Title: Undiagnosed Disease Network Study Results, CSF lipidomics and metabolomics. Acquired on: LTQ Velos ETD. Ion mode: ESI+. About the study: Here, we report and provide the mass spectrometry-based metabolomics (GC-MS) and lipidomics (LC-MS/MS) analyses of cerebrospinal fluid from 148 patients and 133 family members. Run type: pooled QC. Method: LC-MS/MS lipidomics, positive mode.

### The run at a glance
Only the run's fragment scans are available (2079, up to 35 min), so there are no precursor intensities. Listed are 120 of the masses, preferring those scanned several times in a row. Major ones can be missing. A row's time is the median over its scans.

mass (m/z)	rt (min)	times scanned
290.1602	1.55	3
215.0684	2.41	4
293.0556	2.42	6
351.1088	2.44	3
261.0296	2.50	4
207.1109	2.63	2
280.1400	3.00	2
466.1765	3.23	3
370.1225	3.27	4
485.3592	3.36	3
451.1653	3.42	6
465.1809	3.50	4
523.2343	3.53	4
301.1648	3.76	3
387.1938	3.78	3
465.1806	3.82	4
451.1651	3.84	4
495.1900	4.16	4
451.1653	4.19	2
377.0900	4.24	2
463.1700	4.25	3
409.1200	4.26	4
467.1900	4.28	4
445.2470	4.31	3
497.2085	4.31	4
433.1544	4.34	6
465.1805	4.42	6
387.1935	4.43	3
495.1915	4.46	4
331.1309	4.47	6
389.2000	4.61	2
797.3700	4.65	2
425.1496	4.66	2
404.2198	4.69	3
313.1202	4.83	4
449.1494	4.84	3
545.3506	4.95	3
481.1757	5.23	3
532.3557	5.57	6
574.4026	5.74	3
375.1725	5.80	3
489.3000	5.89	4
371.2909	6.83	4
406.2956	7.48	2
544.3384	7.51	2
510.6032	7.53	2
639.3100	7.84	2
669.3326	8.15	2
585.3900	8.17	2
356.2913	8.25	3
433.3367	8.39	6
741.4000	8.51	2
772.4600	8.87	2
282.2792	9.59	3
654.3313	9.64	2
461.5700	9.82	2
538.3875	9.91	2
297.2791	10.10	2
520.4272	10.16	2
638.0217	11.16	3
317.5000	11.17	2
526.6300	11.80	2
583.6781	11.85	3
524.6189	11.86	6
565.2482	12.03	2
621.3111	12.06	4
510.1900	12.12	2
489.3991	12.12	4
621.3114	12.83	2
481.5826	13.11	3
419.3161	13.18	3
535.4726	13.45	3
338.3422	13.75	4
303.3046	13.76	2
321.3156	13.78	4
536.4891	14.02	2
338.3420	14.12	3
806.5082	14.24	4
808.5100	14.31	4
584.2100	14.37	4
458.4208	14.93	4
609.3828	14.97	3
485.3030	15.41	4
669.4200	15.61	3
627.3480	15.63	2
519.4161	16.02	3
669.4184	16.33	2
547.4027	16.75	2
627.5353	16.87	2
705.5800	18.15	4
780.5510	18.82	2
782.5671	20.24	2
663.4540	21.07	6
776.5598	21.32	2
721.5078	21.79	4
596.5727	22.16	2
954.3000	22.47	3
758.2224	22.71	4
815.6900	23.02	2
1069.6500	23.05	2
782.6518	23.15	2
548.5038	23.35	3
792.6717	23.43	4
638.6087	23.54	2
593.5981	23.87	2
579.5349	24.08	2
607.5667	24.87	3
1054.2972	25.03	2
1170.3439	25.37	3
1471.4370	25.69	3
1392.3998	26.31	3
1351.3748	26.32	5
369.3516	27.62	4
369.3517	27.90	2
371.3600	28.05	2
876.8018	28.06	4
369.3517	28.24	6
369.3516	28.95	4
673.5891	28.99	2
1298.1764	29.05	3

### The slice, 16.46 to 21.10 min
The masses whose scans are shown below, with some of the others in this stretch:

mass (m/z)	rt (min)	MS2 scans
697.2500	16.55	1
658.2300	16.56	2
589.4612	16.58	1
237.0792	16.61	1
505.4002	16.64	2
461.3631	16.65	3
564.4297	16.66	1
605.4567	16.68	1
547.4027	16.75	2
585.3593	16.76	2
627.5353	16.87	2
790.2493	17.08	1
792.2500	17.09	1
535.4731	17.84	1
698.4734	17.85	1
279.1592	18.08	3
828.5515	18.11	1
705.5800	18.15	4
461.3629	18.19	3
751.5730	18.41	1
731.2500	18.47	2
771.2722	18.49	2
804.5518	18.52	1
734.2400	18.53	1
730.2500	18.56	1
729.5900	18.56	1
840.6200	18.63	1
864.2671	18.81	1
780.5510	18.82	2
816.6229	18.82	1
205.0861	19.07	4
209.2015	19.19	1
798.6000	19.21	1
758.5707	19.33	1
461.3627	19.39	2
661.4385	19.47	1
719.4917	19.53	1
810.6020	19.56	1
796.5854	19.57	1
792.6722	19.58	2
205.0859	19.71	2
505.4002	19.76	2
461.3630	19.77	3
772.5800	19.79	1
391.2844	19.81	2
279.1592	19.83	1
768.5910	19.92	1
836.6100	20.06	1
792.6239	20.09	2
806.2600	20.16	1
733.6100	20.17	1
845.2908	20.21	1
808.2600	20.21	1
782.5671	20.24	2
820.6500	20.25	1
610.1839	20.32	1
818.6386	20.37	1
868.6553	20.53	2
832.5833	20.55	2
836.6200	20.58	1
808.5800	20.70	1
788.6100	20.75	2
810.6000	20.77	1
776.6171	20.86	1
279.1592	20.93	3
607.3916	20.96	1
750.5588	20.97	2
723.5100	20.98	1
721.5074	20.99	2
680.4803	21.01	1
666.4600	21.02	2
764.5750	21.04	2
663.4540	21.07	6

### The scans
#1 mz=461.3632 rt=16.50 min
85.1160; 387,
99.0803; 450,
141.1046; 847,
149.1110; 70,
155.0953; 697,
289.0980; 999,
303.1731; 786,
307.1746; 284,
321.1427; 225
Ion formula C29H49O4+; adduct and structure open. A better scan would help confirm this. Much of the strong signal is not assigned to this ion.

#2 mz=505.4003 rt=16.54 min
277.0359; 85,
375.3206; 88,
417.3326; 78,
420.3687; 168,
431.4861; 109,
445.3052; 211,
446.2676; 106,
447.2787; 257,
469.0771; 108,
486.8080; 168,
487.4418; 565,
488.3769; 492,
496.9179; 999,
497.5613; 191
Tentative composition C30H53N2O4+. A better scan would help confirm this.

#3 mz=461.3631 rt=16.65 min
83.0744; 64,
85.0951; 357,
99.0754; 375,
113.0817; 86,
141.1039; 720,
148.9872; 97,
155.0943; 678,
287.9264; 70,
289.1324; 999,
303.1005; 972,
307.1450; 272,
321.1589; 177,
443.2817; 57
Ion formula C29H49O4+; adduct and structure open. A better scan would help confirm this. Much of the strong signal is not assigned to this ion.

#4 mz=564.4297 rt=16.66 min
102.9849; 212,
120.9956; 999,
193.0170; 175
Ion formula C30H62NO6S+; adduct and structure open.

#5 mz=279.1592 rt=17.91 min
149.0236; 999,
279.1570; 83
Ion C16H23O4+, likely [M+H]+ of C16H22O4; structure open. Likely class: Benzene and substituted derivatives. A better scan would help confirm this.
Candidates for C16H22O4 [M+H]+, with the chance of each:
  31% Dibutyl phthalate, CCCCOC(=O)c1ccccc1C(=O)OCCCC
  6% Octyl hydrogen phthalate, CCCCCCCCOC(=O)c1ccccc1C(=O)O
  5% Diisobutyl phthalate, CC(C)COC(=O)c1ccccc1C(=O)OCC(C)C
  58% none of these

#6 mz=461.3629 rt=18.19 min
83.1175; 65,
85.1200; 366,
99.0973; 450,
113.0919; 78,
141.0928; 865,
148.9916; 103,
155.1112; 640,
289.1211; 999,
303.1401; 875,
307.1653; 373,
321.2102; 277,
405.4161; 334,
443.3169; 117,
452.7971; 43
Ion formula C29H49O4+; adduct and structure open. A better scan would help confirm this. Much of the strong signal is not assigned to this ion.

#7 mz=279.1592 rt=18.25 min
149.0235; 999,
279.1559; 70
Ion C16H23O4+, likely [M+H]+ of C16H22O4; structure open. Likely class: Benzene and substituted derivatives.

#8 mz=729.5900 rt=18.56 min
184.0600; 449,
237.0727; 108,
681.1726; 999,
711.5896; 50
Tentative composition C41H82N2O6P+. A better scan would help confirm this. Much of the strong signal is not assigned to this ion.

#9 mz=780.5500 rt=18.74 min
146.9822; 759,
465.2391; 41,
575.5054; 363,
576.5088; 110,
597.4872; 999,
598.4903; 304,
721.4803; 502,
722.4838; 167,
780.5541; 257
A weak lead: PC 34:2, C42H80NO8P, [M+Na]+.

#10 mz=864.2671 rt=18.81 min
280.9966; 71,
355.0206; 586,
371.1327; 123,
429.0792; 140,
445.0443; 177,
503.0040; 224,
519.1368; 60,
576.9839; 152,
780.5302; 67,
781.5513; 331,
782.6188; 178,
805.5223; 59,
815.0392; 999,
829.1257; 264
Likely siloxane background ion. A better scan would help confirm this.

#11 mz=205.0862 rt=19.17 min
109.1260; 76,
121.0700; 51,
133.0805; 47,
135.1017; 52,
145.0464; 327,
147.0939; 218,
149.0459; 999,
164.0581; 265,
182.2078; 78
Tentative composition C12H13O3+. A better scan would help confirm this. Much of the strong signal is not assigned to this ion.

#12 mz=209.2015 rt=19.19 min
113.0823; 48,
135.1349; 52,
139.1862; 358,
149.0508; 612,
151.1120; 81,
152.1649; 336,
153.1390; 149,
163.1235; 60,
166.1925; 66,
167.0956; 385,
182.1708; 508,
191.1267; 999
Ion formula C13H25N2+; adduct and structure open. A better scan would help confirm this. Much of the strong signal is not assigned to this ion.

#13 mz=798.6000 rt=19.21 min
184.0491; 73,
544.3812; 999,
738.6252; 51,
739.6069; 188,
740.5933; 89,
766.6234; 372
Tentative composition C45H85NO8P+. A better scan would help confirm this.

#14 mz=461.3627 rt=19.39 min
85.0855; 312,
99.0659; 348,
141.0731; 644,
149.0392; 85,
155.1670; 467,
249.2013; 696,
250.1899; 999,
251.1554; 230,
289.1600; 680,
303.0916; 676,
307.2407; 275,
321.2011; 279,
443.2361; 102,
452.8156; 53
Tentative composition C29H49O4+. A better scan would help confirm this. Much of the strong signal is not assigned to this ion.

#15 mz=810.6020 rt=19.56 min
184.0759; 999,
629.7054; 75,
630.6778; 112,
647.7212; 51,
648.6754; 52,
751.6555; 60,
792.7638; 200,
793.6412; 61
Ion C46H85NO8P+, likely [M+H]+ of C46H84NO8P; structure open. Likely class: Glycerophospholipids.

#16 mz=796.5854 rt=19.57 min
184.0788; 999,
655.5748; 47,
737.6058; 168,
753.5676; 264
Tentative composition C45H83NO8P+. A better scan would help confirm this. Much of the strong signal is not assigned to this ion.

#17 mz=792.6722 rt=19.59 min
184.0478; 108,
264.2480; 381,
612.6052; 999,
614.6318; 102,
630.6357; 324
A weak lead: HexCer 42:2;O2, C48H91NO8, [M+H-H2O]+. A better scan would help confirm this.

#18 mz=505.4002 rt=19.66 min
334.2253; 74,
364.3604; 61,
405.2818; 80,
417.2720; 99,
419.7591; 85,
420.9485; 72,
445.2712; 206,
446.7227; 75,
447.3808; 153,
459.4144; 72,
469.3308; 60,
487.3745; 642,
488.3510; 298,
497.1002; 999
Tentative composition C30H53N2O4+. A better scan would help confirm this. Much of the strong signal is not assigned to this ion.

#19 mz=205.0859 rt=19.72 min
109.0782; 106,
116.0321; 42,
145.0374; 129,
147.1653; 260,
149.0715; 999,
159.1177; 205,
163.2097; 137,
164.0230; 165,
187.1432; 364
Ion formula C12H13O3+; adduct and structure open. A better scan would help confirm this. Much of the strong signal is not assigned to this ion.

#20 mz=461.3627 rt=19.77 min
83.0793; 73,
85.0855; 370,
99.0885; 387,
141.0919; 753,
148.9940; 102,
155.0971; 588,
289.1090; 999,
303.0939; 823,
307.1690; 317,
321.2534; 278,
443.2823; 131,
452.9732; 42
Ion formula C29H49O4+; adduct and structure open. A better scan would help confirm this. Much of the strong signal is not assigned to this ion.

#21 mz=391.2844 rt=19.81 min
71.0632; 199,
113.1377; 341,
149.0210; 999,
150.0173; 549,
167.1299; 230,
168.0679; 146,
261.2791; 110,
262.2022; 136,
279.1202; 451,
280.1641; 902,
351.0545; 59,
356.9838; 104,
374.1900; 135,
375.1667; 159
Tentative composition C24H39O4+. Much of the strong signal is not assigned to this ion.

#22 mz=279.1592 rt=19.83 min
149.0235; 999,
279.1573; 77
Ion C16H23O4+, likely [M+H]+ of C16H22O4; structure open. Likely class: Benzene and substituted derivatives.

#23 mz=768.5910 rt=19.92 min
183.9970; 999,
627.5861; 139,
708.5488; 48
Tentative composition C44H83NO7P+. Much of the strong signal is not assigned to this ion.

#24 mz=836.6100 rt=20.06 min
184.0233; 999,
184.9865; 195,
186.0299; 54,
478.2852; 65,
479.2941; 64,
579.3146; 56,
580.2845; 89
Tentative composition C48H85NO8P+. The selected precursor is its M+2 isotope peak.

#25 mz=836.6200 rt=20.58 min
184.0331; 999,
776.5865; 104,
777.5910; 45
Tentative composition C48H87NO8P+.

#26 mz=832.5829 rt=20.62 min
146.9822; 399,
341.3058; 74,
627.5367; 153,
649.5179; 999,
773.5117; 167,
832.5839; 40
A weak lead: PC 38:4, C46H84NO8P, [M+Na]+.

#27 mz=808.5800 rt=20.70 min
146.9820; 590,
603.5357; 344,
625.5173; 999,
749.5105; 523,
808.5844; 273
Tentative composition C44H84NNaO8P+. Likely class: Glycerophospholipids.

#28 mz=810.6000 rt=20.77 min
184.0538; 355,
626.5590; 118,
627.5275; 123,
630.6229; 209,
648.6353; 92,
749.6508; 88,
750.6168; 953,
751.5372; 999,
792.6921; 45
Tentative composition C46H85NO8P+. A better scan would help confirm this.

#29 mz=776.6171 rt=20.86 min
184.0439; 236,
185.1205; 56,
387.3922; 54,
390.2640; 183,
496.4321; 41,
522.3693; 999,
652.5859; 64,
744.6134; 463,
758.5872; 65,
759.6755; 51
Ion C43H87NO8P+, likely [M+H]+ of C43H86NO8P; structure open. Likely class: Glycerophospholipids. A better scan would help confirm this.

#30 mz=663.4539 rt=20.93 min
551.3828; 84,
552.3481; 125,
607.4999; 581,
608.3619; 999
Ion formula C42H64O4P+; adduct and structure open. A better scan would help confirm this. Much of the strong signal is not assigned to this ion.

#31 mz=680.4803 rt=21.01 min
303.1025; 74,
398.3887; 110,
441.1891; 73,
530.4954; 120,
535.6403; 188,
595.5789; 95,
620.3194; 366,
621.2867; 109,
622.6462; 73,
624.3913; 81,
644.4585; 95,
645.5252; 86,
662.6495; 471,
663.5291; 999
Tentative composition C42H67NO4P+. This ion alone may not settle the call. Much of the strong signal is not assigned to this ion.

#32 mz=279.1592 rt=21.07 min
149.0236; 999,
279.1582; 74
Ion C16H23O4+, likely [M+H]+ of C16H22O4; structure open. Likely class: Benzene and substituted derivatives.

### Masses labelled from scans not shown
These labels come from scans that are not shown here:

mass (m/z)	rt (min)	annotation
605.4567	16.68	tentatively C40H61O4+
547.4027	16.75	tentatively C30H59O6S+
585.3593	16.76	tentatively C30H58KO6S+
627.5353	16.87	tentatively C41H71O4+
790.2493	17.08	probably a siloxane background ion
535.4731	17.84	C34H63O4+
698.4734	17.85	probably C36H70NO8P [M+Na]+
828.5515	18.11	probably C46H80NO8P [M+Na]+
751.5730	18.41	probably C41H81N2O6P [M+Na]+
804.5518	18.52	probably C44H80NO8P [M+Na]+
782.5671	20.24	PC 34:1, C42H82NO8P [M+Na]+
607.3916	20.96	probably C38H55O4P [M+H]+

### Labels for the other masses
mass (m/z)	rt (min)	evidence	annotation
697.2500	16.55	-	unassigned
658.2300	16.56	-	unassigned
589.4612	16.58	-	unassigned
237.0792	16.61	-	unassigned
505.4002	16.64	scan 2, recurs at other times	tentatively C30H53N2O4+ (perhaps background, or a peak's tail)
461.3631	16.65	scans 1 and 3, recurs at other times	probably C29H49O4+ (the spectrum may be mixed) (perhaps background, or a peak's tail)
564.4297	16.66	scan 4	C30H62NO6S+
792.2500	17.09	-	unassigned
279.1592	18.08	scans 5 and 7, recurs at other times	probably C16H22O4 [M+H]+ (perhaps background, or a peak's tail)
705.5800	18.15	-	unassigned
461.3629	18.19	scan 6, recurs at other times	probably C29H49O4+ (the spectrum may be mixed) (perhaps background, or a peak's tail)
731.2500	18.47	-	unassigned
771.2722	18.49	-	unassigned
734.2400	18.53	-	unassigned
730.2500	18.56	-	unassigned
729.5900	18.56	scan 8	tentatively C41H82N2O6P+ (the spectrum may be mixed)
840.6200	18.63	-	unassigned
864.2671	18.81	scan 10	probably a siloxane background ion
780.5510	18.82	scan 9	tentatively PC 34:2, C42H80NO8P [M+Na]+
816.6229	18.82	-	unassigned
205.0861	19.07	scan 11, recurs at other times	tentatively C12H13O3+ (the spectrum may be mixed) (perhaps background, or a peak's tail)
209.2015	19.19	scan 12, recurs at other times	probably C13H25N2+ (the spectrum may be mixed) (perhaps background, or a peak's tail)
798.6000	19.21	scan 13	tentatively C45H85NO8P+
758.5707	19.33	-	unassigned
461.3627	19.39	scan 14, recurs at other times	tentatively C29H49O4+ (the spectrum may be mixed) (perhaps background, or a peak's tail)
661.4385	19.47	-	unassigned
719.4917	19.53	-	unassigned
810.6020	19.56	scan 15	probably C46H84NO8P [M+H]+
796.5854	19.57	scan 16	tentatively C45H83NO8P+ (the spectrum may be mixed)
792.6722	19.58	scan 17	tentatively HexCer 42:2;O2, C48H91NO8 [M+H-H2O]+
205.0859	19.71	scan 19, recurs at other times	probably C12H13O3+ (the spectrum may be mixed) (perhaps background, or a peak's tail)
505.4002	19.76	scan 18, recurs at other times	tentatively C30H53N2O4+ (the spectrum may be mixed) (perhaps background, or a peak's tail)
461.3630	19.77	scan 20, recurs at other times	probably C29H49O4+ (the spectrum may be mixed) (perhaps background, or a peak's tail)
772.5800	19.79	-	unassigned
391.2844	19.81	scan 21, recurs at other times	tentatively C24H39O4+ (the spectrum may be mixed) (perhaps background, or a peak's tail)
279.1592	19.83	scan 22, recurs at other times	probably C16H22O4 [M+H]+ (perhaps background, or a peak's tail)
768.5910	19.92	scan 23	tentatively C44H83NO7P+ (the spectrum may be mixed)
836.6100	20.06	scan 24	perhaps an isotope peak of C48H85NO8P+
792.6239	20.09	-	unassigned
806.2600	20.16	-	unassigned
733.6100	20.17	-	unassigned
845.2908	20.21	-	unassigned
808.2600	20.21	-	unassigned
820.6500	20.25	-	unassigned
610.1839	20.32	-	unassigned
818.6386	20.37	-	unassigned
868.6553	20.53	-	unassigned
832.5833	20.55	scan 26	tentatively PC 38:4, C46H84NO8P [M+Na]+
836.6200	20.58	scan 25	tentatively C48H87NO8P+
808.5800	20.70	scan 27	tentatively C44H84NNaO8P+
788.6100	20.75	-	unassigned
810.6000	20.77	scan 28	tentatively C46H85NO8P+
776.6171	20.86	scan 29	probably C43H86NO8P [M+H]+
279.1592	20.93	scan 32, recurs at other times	probably C16H22O4 [M+H]+ (perhaps background, or a peak's tail)
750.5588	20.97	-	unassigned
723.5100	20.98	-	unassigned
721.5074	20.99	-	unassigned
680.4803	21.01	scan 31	tentatively C42H67NO4P+ (the spectrum may be mixed)
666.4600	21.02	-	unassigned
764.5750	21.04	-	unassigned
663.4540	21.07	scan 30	probably C42H64O4P+ (the spectrum may be mixed)